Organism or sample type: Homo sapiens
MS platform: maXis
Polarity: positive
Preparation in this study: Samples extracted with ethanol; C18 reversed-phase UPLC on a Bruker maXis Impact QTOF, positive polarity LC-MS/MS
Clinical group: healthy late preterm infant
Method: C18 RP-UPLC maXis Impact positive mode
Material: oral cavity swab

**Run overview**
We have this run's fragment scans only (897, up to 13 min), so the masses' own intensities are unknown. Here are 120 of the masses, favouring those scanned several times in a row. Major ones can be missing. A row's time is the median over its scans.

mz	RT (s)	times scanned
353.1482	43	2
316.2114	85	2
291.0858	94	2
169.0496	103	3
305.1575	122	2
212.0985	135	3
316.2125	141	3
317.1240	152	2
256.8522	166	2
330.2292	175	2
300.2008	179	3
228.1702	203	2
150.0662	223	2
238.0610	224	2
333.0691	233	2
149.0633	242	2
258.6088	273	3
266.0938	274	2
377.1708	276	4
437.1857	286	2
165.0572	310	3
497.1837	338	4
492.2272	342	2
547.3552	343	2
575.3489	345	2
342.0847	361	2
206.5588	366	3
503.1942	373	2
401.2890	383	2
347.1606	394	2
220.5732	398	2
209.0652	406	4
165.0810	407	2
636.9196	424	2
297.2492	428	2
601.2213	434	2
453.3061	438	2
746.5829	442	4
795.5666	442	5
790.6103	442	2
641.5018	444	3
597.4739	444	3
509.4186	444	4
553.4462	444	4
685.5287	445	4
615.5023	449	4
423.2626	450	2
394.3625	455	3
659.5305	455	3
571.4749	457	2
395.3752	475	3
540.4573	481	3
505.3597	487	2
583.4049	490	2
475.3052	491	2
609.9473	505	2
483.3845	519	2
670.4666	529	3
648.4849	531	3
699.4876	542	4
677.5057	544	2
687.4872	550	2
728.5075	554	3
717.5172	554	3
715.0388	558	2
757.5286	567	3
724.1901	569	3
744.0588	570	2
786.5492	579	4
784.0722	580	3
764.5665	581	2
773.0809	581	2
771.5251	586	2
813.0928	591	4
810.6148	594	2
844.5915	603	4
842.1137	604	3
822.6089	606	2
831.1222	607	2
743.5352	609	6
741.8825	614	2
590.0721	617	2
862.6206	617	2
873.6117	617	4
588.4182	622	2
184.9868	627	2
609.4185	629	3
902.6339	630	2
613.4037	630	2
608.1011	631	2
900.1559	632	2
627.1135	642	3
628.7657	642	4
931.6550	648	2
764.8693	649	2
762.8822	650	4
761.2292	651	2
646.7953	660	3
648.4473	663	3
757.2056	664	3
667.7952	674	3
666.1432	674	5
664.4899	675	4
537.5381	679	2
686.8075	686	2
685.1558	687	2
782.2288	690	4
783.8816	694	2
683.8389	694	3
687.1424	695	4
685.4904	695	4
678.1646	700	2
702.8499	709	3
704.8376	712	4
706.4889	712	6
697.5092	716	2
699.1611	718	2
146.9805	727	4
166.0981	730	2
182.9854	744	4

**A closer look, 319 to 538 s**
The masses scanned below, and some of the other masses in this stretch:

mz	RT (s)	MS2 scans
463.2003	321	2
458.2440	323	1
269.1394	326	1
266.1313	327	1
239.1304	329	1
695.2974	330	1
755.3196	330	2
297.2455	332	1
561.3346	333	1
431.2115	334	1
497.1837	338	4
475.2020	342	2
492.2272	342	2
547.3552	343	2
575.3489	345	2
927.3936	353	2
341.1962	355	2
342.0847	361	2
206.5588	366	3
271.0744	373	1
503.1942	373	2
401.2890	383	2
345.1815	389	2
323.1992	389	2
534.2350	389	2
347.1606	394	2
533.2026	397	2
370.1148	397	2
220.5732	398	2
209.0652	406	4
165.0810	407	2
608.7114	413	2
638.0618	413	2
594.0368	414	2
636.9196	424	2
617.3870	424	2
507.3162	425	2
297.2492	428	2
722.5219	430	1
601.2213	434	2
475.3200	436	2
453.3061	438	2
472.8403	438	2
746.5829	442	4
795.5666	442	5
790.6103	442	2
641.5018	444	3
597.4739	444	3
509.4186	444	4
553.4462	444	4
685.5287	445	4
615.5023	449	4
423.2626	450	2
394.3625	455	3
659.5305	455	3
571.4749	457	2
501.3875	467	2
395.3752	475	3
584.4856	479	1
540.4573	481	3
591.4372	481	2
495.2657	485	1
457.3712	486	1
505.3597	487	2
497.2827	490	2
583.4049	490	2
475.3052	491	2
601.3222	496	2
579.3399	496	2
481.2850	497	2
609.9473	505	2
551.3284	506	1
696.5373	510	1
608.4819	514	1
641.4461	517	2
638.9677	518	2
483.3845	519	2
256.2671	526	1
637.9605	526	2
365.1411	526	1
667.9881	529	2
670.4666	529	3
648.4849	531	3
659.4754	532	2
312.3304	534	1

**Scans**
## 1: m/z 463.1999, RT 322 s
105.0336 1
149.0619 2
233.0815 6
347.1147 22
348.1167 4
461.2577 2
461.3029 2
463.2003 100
Likely formula C22H32O9 ([M+Na]+, ion C22H32NaO9+). This scan alone may not settle the call. Estimated probability 0.73.
Fragment ions:
  463.2003 = C22H32NaO9+ (precursor)
  347.1147 = C16H20NaO7+
  149.0619 = C9H9O2+
  105.0336 = C7H5O+

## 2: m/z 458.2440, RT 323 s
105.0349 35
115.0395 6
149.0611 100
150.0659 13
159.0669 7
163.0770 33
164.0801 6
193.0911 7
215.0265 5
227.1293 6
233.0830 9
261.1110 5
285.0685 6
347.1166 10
Comes out with scan 1, and the two masses fit one molecule, C22H32O9, as [M+Na]+ there and [M+NH4]+ here. So this ion is probably C22H36NO9+.
Fragment ions:
  233.0830 = C13H13O4+
  227.1293 = C12H19O4+
  163.0770 = C10H11O2+
  159.0669 = C7H11O4+
  149.0611 = C9H9O2+
  115.0395 = C5H7O3+
  105.0349 = C7H5O+

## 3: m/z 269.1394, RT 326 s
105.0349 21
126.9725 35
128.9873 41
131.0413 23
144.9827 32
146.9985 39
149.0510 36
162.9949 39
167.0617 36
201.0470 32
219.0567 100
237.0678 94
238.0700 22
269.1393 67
Tentative composition C12H22NaO5+. This ion alone may not settle the call. Much of the strong signal is not assigned to this ion.

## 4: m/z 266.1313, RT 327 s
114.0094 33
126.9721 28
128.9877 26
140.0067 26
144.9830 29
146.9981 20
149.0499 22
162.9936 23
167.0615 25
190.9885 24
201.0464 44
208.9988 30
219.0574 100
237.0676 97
No formula scored well. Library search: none.

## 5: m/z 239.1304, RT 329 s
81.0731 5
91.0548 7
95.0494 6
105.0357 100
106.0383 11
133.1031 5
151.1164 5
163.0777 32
Likely formula C13H18O4 ([M+H]+, ion C13H19O4+). Estimated probability 0.79. Class: Benzene and substituted derivatives.
Structure candidates for C13H18O4 [M+H]+, most likely first:
  1-(2-hydroxypropoxy)propan-2-yl benzoate, CC(O)COCC(C)OC(=O)c1ccccc1: 8%
  2-(2-hydroxypropoxy)propyl benzoate, CC(O)COC(C)COC(=O)c1ccccc1: 6%
  3-(3-hydroxypropoxy)propyl benzoate, O=C(OCCCOCCCO)c1ccccc1: 6%
  1-(1-hydroxypropan-2-yloxy)propan-2-yl benzoate, CC(CO)OCC(C)OC(=O)c1ccccc1: 3%
  2-(1-hydroxypropan-2-yloxy)propyl benzoate, CC(CO)OC(C)COC(=O)c1ccccc1: 3%
  not listed: 74%
Fragment ions:
  163.0777 = C10H11O2+ (C3H8O2 lost)
  133.1031 = C10H13+
  105.0357 = C7H5O+
  95.0494 = C6H7O+
  91.0548 = C7H7+

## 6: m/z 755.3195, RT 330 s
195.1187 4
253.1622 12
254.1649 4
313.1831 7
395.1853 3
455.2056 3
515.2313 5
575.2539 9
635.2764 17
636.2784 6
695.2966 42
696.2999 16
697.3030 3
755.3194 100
Tentative composition C34H52NaO17+. Estimated probability 0.67.
Fragment ions:
  755.3194 = C34H52NaO17+ (precursor)
  455.2056 = C24H32NaO7+
  253.1622 = C18H21O+
  195.1187 = C15H15+

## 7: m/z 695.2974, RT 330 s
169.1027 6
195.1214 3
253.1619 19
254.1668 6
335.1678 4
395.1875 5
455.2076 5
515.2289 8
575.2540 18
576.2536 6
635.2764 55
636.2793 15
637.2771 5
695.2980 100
Tentative composition C32H48NaO15+. This scan alone may not settle the call. Estimated probability 0.68.
Fragment ions:
  695.2980 = C32H48NaO15+ (precursor)
  515.2289 = C26H36NaO9+
  253.1619 = C18H21O+
  195.1214 = C8H19O5+
  169.1027 = C13H13+

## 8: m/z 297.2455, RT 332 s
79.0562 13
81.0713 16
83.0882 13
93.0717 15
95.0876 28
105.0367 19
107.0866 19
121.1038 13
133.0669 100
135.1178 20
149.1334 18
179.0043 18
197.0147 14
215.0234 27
Tentative composition C18H33O3+. Estimated probability 0.75.
Fragment ions:
  149.1334 = C11H17+
  135.1178 = C10H15+
  133.0669 = C9H9O+
  107.0866 = C8H11+
  95.0876 = C7H11+
  93.0717 = C7H9+
  81.0713 = C6H9+
  79.0562 = C6H7+

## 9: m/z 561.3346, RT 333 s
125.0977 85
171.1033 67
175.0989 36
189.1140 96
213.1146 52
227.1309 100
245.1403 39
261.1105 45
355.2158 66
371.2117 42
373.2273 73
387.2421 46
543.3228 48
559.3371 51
Tentative composition C28H49O11+.
Fragment ions:
  543.3228 = C28H47O10+ (H2O lost)
  387.2421 = C20H35O7+
  373.2273 = C19H33O7+
  371.2117 = C19H31O7+
  355.2158 = C19H31O6+
  261.1105 = C15H17O4+
  245.1403 = C12H21O5+
  227.1309 = C12H19O4+
  213.1146 = C11H17O4+
  189.1140 = C9H17O4+
  175.0989 = C8H15O4+
  171.1033 = C9H15O3+
  125.0977 = C8H13O+

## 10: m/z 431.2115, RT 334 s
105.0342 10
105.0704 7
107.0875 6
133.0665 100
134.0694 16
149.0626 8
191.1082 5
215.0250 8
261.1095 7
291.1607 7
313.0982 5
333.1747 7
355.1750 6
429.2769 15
Tentative composition C24H31O7+. This scan alone may not settle the call. Estimated probability 0.81.
Fragment ions:
  355.1750 = C18H27O7+ (C6H4 lost)
  333.1747 = C19H25O5+ (C5H6O2 lost)
  291.1607 = C17H23O4+
  191.1082 = C12H15O2+
  133.0665 = C9H9O+
  107.0875 = C8H11+
  105.0704 = C8H9+
  105.0342 = C7H5O+

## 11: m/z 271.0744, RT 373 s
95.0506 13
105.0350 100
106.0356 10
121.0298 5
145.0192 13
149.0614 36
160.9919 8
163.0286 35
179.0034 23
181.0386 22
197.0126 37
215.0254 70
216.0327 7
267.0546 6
Candidate ion formulas, none certain: C11H15N2O4S+, score 0.35. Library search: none.

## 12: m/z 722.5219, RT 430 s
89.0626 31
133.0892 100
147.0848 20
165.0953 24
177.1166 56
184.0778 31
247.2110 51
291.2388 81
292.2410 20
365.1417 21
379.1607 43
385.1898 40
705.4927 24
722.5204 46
Precursor loses NH3 to 705.4927. No formula scored well. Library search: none.

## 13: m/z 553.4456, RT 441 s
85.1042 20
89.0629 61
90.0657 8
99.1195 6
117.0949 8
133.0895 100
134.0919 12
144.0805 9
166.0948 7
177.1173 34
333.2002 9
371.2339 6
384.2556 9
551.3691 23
Tentative composition C28H61N2O8+. This ion alone may not settle the call. Estimated probability 0.86.
Fragment ions:
  144.0805 = C10H10N+

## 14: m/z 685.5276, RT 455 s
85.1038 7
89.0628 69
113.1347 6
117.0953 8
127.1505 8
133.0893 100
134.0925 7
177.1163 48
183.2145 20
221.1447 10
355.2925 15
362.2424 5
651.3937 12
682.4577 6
Small ions: 127.1505 C9H19+, 113.1347 C8H17+. No formula scored well. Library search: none.

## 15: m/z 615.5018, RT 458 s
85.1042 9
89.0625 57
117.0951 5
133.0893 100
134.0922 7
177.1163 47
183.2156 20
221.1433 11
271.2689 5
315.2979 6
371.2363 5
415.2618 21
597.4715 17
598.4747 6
Tentative composition C37H68NaO5+. This spectrum alone may not be enough to confirm it. Much of the strong signal is not assigned to this ion.

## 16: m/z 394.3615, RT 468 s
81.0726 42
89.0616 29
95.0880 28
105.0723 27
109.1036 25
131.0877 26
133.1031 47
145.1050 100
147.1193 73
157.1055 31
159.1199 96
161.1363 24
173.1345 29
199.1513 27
Small ions: 89.0616 C4H9O2+. Commonly read as 89.0616 (polyethylene glycol unit), though other structures fit. No formula scored well. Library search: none.

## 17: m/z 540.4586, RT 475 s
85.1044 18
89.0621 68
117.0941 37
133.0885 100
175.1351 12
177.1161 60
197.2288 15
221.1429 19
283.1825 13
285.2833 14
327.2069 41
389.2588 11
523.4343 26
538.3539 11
Tentative composition C32H62NO5+. This scan alone may not settle the call. Estimated probability 0.69.
Fragment ions:
  523.4343 = C32H59O5+ (NH3 lost)
  197.2288 = C14H29+
  175.1351 = C9H19O3+

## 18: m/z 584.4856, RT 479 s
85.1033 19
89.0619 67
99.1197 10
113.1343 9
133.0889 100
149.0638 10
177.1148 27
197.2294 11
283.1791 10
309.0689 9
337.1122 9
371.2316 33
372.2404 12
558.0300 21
Small ions: 113.1343 C8H17+, 89.0619 C4H9O2+, 85.1033 C6H13+. Commonly read as 89.0619 (polyethylene glycol unit), though other structures fit. No formula scored well. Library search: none.

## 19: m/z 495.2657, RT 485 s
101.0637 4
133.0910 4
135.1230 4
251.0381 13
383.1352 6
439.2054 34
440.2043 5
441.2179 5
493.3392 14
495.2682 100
Tentative composition C30H40O4P+. This scan alone may not settle the call.

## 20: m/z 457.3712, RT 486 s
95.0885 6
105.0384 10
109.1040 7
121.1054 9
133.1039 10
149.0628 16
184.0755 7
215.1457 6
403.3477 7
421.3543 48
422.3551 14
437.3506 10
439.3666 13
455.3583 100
Tentative composition C30H49O3+. This spectrum alone may not be enough to confirm it.

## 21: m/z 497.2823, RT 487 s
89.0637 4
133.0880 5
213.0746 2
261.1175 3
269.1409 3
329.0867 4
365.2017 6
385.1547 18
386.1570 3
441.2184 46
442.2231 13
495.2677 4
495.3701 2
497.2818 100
[M+Na]+ of C28H43O4P; best candidate, uncertain: bis(2,4-ditert-butylphenyl) hydrogen phosphate, CC(C)(C)c1ccc(OP(=O)(O)Oc2ccc(C(C)(C)C)cc2C(C)(C)C)c(C(C)(C)C)c1. Estimated probability 0.53. Class: Organic phosphoric acids and derivatives. This ion alone may not settle the call.
Fragment ions:
  497.2818 = C28H43NaO4P+ (precursor)
  441.2184 = C24H35NaO4P+ (C4H8 lost)
  385.1547 = C20H27NaO4P+

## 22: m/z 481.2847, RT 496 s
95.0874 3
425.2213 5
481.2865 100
Tentative composition C32H37N2O2+. This scan alone may not settle the call. Estimated probability 0.71.
Structure candidates for C32H36N2O2 [M+H]+, most likely first:
  4-[4-(4-butoxyanilino)phenyl]-N-(4-butoxyphenyl)aniline, CCCCOc1ccc(Nc2ccc(-c3ccc(Nc4ccc(OCCCC)cc4)cc3)cc2)cc1: 6%
  CCCCn1c2cc3c(=O)c4c(C)cc(C)cc4n(CCCC)c3cc2c(=O)c2c(C)cc(C)cc21: 5%
  2,5,9-tributyl-12H-quinolino[2,3-b]acridine-7,14-dione, CCCCc1ccc2[nH]c3cc4c(=O)c5cc(CCCC)ccc5n(CCCC)c4cc3c(=O)c2c1: 3%
  not listed: 86%
Fragment ions:
  481.2865 = C32H37N2O2+ (precursor)
  425.2213 = C28H29N2O2+ (C4H8 lost)
  95.0874 = C7H11+

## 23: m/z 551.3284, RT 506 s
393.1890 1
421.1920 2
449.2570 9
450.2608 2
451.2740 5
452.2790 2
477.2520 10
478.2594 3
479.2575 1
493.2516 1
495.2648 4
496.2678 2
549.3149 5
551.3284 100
Likely formula C33H43FN2O4 ([M+H]+, ion C33H44FN2O4+). This scan alone may not settle the call. Estimated probability 0.71.
Structure candidates for C33H43FN2O4 [M+H]+, most likely first:
  Cc1nc2c(cc(C3CCC(C)(C)CC3)n2C)c(-c2cc(F)c3c(c2C)CCCO3)c1C(OC(C)(C)C)C(=O)O: 27%
  not listed: 73%
Fragment ions:
  551.3284 = C33H44FN2O4+ (precursor)
  495.2648 = C29H36FN2O4+ (C4H8 lost)
  493.2516 = C29H34FN2O4+ (C4H10 lost)
  477.2520 = C29H34FN2O3+ (C4H10O lost)
  421.1920 = C25H26FN2O3+
  393.1890 = C25H26FO3+

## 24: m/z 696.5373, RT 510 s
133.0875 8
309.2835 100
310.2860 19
Candidate ion formulas, none certain: C40H74NO8+, score 0.11. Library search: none.

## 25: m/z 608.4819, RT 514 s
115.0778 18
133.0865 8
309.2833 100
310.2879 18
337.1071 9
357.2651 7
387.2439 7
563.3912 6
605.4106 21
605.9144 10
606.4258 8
A weak lead: Cer 34:1;O5, C34H67NO6, [M+Na]+. This ion alone may not settle the call. Estimated probability 0.57.
Fragment ions:
  309.2833 = C20H37O2+

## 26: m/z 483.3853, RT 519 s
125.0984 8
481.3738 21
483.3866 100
Tentative composition C30H52NaO3+. This scan alone may not settle the call.

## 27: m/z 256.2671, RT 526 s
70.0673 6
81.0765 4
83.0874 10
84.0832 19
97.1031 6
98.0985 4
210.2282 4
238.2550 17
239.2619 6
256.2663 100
Tentative composition C16H34NO+. This scan alone may not settle the call. Estimated probability 0.75.
Fragment ions:
  256.2663 = C16H34NO+ (precursor)
  238.2550 = C16H32N+ (H2O lost)
  98.0985 = C6H12N+
  97.1031 = C7H13+
  83.0874 = C6H11+
  70.0673 = C4H8N+

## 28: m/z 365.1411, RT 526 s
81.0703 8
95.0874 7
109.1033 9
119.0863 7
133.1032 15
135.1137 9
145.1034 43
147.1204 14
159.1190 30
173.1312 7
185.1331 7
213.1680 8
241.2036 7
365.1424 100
Tentative composition C22H21O5+. Estimated probability 0.64.
Fragment ions:
  365.1424 = C22H21O5+ (precursor)
  185.1331 = C14H17+
  159.1190 = C12H15+
  145.1034 = C11H13+
  133.1032 = C10H13+
  119.0863 = C9H11+
  109.1033 = C8H13+
  95.0874 = C7H11+
  81.0703 = C6H9+

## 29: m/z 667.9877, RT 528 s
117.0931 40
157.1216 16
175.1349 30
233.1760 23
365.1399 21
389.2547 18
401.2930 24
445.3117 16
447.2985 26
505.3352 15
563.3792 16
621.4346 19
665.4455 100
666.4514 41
Small ions: 117.0931 C6H13O2+. No formula scored well. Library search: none.

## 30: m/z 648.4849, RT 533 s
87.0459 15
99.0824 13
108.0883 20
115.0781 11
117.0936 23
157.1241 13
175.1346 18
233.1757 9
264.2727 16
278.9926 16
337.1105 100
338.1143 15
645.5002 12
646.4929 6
Small ions: 99.0824 C6H11O+, 87.0459 C4H7O2+. No formula scored well. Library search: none.

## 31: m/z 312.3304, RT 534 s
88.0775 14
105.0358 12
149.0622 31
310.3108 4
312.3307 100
The ion is C20H42NO+. This scan alone may not settle the call.

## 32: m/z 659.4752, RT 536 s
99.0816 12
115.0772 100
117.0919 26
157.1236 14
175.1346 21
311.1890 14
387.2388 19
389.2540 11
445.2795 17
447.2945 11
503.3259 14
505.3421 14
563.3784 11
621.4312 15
Candidate ion formulas, none certain: C36H67O10+, score 0.36. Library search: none.

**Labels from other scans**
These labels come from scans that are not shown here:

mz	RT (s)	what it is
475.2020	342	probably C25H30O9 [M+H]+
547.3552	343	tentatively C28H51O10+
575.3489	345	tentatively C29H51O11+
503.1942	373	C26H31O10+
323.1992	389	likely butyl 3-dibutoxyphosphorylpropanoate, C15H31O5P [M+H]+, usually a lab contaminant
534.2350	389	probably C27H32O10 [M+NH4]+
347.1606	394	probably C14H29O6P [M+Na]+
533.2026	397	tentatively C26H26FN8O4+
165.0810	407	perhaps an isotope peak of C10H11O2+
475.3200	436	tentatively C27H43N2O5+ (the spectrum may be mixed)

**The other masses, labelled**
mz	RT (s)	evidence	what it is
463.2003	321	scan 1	probably C22H32O9 [M+Na]+
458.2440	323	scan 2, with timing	probably [M+NH4]+ of the molecule that gives 463.2003 (C22H32O9)
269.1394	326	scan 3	tentatively C12H22NaO5+ (the spectrum may be mixed)
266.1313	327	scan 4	not assigned
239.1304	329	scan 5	probably C13H18O4 [M+H]+
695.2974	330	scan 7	tentatively C32H48NaO15+
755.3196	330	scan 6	tentatively C34H52NaO17+
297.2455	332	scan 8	tentatively C18H33O3+
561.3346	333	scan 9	tentatively C28H49O11+
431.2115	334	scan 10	tentatively C24H31O7+
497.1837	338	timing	probably [M+Na]+ of the molecule that gives 475.2020 (C25H30O9)
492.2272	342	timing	probably [M+NH4]+ of the molecule that gives 475.2020 (C25H30O9)
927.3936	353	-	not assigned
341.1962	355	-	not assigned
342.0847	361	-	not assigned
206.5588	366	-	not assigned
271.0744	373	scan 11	not assigned
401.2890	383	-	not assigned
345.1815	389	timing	probably [M+Na]+ of the molecule that gives 323.1992 (likely butyl 3-dibutoxyphosphorylpropanoate), usually a lab contaminant
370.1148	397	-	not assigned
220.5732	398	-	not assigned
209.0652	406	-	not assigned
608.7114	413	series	likely an ethoxylated polymer, in a series with steps of C2H4O
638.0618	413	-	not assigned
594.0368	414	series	likely an ethoxylated polymer, in a series with steps of C2H4O
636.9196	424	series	likely an ethoxylated polymer, in a series with steps of C2H4O
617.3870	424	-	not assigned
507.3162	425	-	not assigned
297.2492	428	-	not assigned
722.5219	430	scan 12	not assigned
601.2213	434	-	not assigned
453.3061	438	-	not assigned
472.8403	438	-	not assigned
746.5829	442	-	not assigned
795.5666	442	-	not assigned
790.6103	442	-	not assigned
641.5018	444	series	likely an ethoxylated polymer, in a series with steps of C2H4O
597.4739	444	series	likely an ethoxylated polymer, in a series with steps of C2H4O
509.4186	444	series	likely an ethoxylated polymer, in a series with steps of C2H4O
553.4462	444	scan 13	tentatively C28H61N2O8+
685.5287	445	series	likely an ethoxylated polymer, in a series with steps of C2H4O
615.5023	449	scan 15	tentatively C37H68NaO5+ (the spectrum may be mixed)
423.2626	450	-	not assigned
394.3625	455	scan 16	not assigned
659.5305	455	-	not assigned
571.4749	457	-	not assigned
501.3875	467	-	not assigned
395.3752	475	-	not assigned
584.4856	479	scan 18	not assigned
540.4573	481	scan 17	tentatively C32H62NO5+
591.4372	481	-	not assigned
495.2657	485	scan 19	tentatively C30H40O4P+
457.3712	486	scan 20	tentatively C30H49O3+
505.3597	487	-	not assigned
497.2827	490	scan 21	tentatively bis(2,4-ditert-butylphenyl) hydrogen phosphate, C28H43O4P [M+Na]+, usually a lab contaminant
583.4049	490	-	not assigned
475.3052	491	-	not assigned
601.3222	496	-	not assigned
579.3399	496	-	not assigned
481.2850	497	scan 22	tentatively C32H37N2O2+
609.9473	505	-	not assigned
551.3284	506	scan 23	probably C33H43FN2O4 [M+H]+
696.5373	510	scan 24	not assigned
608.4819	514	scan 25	tentatively Cer 34:1;O5, C34H67NO6 [M+Na]+
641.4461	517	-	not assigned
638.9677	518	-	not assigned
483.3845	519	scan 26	tentatively C30H52NaO3+
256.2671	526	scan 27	tentatively C16H34NO+
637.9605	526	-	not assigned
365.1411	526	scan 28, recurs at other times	tentatively C22H21O5+ (perhaps background, or a peak's tail)
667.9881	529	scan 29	not assigned
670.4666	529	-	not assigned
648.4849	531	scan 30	not assigned
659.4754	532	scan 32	not assigned
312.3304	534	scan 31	probably C20H42NO+

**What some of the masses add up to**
- At 321 s, 2 masses probably come from one molecule, C22H32O9: 463.2003 [M+Na]+ and 458.2440 [M+NH4]+.
- At 342 s, 3 masses probably come from one molecule, C25H30O9: 475.2020 [M+H]+, 497.1837 [M+Na]+ and 492.2272 [M+NH4]+.
- At 389 s, 2 masses probably come from one molecule, likely butyl 3-dibutoxyphosphorylpropanoate (C15H31O5P), usually a lab contaminant: 323.1992 [M+H]+ and 345.1815 [M+Na]+.